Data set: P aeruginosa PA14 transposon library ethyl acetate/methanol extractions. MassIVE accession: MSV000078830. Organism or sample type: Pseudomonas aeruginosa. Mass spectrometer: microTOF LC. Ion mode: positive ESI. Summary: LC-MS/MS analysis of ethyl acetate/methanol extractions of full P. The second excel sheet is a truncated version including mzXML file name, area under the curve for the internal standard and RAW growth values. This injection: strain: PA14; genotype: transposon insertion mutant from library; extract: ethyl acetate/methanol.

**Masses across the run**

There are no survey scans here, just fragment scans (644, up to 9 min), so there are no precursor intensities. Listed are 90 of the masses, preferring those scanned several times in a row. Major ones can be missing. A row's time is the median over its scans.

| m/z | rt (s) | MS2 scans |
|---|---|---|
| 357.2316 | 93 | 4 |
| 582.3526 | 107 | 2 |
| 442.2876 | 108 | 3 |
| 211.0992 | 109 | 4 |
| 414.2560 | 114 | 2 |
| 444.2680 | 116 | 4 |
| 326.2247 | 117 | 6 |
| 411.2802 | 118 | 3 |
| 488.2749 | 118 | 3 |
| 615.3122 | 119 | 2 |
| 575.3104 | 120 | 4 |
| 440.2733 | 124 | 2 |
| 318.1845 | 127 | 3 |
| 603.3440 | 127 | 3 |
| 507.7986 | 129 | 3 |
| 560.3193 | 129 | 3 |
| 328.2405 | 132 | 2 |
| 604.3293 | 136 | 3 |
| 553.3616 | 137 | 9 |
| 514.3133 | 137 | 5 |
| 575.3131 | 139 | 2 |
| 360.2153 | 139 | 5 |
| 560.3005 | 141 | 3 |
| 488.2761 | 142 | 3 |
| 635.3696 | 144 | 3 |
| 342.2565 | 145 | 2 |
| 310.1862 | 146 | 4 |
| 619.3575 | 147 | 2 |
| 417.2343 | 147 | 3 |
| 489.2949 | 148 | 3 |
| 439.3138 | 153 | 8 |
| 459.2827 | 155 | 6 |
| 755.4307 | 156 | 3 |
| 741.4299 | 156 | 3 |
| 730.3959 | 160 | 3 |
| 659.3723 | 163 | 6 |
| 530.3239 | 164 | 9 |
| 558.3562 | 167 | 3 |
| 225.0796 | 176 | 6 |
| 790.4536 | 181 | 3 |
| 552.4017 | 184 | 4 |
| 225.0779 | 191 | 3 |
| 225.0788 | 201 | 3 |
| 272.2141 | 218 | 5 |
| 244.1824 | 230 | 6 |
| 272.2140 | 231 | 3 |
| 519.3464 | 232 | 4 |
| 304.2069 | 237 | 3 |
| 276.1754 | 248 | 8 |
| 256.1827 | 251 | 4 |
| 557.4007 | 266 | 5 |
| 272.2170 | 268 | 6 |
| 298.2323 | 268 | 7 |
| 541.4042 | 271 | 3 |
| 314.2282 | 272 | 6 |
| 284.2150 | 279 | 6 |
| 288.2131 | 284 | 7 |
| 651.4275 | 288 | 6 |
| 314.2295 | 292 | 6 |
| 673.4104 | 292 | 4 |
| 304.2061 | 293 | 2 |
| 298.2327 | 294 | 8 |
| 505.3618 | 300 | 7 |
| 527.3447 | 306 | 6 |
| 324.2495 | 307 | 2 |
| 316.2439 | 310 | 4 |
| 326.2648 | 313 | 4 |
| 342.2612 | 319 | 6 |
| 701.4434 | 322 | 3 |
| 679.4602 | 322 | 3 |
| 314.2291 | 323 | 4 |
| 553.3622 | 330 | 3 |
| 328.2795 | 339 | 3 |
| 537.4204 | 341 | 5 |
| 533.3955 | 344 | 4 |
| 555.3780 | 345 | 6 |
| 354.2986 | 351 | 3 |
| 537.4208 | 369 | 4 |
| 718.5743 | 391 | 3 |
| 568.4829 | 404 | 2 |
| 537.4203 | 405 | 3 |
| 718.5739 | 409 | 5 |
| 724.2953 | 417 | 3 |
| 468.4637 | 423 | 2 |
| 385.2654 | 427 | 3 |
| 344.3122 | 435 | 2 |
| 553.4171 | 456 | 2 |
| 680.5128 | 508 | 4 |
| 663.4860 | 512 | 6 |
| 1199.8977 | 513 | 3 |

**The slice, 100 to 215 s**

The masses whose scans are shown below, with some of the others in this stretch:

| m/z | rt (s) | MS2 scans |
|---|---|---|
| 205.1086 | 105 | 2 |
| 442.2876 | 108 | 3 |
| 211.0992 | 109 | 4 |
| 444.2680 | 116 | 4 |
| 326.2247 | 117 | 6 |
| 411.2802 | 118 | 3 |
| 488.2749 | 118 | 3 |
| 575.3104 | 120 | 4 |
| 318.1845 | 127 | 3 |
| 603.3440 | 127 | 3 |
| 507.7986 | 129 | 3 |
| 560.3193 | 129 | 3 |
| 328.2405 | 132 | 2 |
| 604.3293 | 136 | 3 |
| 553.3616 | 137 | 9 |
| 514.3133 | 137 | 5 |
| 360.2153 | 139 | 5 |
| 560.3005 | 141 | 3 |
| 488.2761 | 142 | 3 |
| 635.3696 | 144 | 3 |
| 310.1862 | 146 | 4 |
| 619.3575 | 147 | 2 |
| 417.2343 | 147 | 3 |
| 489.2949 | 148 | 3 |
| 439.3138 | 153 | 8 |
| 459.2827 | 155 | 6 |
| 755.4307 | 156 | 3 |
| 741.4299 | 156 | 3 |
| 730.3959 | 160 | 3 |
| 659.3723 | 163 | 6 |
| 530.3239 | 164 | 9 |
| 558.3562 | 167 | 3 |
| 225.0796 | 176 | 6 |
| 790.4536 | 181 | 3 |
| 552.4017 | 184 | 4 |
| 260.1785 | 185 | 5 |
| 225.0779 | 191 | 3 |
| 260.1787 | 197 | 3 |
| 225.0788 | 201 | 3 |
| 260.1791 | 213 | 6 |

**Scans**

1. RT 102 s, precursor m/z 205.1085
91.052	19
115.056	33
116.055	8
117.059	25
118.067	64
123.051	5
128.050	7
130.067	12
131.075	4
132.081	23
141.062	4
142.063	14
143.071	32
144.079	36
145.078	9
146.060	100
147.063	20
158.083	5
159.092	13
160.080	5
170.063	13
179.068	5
Reads as calcium adduct ion (CaC6H19N3O2+).

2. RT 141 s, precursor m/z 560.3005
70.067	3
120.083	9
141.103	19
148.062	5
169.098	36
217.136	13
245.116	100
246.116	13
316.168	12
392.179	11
Ion C24H42N5O10+, likely [M+H]+ of C24H41N5O10; structure open. A better scan would help confirm this.
Peak formulas, by exact mass:
  141.103 = C7H13N2O+
  169.098 = C8H13N2O2+
  217.136 = C13H17N2O+
  392.179 = C14H26N5O8+
Structure candidates for C24H41N5O10 [M+H]+, most likely first:
  CCC(C)C(NC(=O)C(CCC(=O)O)NC(=O)C(N)C(C)O)C(=O)N1CCCC1C(=O)NC(C(=O)O)C(C)O (in silico) 0.09
  CC(C)CC(NC(=O)C(CCC(=O)O)NC(=O)C(N)C(C)O)C(=O)N1CCCC1C(=O)NC(C(=O)O)C(C)O (in silico) 0.05
  none of these 0.86

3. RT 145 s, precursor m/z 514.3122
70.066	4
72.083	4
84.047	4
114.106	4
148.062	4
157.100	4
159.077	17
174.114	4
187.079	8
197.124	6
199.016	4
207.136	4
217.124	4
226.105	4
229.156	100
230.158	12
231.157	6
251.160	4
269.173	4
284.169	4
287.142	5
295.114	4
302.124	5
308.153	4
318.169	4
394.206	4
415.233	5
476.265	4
Ion formula probably C25H44N3O8+.
Peak formulas, by exact mass:
  70.066 = C4H8N+
  157.100 = C12H13+
  159.077 = C6H11N2O3+
  229.156 = C11H21N2O3+
  251.160 = C10H23N2O5+
  287.142 = C9H23N2O8+
  295.114 = C10H19N2O8+
  302.124 = C13H20NO7+
  415.233 = C21H35O8+ loss of C4H9N3

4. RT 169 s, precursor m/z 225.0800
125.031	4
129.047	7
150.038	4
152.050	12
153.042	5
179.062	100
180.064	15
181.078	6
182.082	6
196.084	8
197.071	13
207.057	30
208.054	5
Ion formula probably C12H9N4O+.

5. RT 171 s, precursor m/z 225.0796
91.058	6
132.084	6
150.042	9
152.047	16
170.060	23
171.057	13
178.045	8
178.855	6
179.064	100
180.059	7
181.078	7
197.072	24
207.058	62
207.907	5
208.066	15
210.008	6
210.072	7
Ion formula probably C12H9N4O+. Much of the strong signal is not assigned to this ion.

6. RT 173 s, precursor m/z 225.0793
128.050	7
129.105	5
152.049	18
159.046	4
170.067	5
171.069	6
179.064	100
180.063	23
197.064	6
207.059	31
Ion formula probably C12H9N4O+. Much of the strong signal is not assigned to this ion.

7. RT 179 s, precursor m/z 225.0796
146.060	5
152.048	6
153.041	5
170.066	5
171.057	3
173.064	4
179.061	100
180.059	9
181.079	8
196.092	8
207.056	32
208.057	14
Ion formula probably C12H9N4O+.

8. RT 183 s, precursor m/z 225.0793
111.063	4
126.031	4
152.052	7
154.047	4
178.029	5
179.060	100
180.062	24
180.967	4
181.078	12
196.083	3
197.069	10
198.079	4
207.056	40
Ion formula probably C12H9N4O+.

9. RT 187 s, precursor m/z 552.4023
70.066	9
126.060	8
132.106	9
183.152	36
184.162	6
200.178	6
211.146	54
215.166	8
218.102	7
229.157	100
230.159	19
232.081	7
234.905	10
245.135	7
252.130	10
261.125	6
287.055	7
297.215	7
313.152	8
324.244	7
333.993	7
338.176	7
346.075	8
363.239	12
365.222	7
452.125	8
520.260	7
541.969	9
Ion formula probably C30H54N3O6+.
Peak formulas, by exact mass:
  70.066 = C4H8N+
  215.166 = C12H23O3+
  218.102 = C9H16NO5+
  232.081 = C9H14NO6+
  245.135 = C19H17+
  297.215 = C16H29N2O3+

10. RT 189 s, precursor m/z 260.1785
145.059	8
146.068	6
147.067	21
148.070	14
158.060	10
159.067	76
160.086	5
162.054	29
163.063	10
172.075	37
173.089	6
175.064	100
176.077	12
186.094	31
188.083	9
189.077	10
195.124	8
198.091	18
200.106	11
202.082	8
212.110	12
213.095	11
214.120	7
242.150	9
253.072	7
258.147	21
Ion formula probably C15H22N3O+. The call may need more than this one scan.

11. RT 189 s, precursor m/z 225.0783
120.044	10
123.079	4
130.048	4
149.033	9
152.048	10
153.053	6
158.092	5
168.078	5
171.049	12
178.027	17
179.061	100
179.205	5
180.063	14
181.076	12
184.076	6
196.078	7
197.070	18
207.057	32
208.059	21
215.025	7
Ion formula probably C12H9N4O+.

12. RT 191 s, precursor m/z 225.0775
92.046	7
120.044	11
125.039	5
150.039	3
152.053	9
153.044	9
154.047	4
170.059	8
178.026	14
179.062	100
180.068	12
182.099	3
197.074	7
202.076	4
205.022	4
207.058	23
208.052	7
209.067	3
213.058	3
Ion formula probably C12H9N4O+.

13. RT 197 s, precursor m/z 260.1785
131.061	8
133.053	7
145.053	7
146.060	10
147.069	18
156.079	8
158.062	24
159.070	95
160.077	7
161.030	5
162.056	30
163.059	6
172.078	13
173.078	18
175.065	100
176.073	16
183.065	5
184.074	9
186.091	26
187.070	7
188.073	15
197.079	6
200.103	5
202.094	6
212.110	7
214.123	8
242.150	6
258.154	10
Ion formula probably C15H22N3O+. The call may need more than this one scan.

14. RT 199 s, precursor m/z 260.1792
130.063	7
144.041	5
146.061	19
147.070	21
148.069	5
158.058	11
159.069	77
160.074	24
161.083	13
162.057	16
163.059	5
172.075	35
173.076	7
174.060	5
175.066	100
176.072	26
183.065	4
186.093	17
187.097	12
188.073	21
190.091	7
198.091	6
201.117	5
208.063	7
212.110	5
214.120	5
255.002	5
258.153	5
Ion formula probably C15H22N3O+. The call may need more than this one scan.

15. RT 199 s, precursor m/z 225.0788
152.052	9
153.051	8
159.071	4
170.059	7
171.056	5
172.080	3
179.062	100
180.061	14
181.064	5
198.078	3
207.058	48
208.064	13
Ion formula probably C12H9N4O+. Much of the strong signal is not assigned to this ion.

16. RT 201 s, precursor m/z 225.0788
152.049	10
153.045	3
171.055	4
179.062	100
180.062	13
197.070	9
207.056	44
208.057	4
Ion formula probably C12H9N4O+.

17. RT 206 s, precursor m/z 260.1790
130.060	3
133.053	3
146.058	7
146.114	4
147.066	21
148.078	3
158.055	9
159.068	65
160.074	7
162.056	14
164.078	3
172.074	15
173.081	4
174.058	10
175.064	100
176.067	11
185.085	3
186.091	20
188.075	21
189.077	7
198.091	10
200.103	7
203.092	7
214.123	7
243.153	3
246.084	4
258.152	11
Ion formula probably C15H22N3O+. The call may need more than this one scan.

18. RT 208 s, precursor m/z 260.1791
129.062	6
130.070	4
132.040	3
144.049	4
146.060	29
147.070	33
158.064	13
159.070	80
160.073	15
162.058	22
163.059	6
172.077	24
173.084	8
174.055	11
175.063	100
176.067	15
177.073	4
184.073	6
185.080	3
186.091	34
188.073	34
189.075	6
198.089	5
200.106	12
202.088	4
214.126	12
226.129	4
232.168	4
Ion formula probably C15H22N3O+. The call may need more than this one scan.

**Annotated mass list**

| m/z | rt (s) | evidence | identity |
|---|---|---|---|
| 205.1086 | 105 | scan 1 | probably a calcium adduct ion |
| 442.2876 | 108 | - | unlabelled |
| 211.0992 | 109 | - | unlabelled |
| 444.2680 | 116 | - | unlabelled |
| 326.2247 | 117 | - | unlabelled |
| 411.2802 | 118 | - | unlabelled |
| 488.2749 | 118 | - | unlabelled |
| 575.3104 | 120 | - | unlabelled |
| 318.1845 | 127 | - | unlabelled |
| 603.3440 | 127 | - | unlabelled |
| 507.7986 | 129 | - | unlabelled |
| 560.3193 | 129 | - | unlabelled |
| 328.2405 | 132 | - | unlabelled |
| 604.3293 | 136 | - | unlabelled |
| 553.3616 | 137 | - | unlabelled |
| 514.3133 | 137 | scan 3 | tentatively C25H44N3O8+ |
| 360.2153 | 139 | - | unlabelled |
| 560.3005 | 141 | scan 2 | probably C24H41N5O10 [M+H]+ |
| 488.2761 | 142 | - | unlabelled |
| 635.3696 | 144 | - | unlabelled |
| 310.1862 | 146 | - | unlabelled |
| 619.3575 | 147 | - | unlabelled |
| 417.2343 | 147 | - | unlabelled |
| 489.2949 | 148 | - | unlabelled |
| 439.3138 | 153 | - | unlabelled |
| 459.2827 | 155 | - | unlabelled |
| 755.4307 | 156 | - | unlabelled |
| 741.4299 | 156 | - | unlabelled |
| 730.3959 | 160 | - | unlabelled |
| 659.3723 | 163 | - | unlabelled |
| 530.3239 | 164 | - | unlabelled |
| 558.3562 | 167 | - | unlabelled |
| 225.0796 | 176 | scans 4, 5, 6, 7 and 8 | tentatively C12H9N4O+ |
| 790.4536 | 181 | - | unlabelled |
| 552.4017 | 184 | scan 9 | tentatively C30H54N3O6+ |
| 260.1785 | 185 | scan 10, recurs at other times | tentatively C15H22N3O+ (perhaps background, or a peak's tail) |
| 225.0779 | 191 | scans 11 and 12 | tentatively C12H9N4O+ |
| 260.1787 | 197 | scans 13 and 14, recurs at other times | tentatively C15H22N3O+ (perhaps background, or a peak's tail) |
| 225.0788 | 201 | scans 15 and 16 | tentatively C12H9N4O+ (the spectrum may be mixed) |
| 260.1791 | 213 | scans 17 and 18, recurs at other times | tentatively C15H22N3O+ (perhaps background, or a peak's tail) |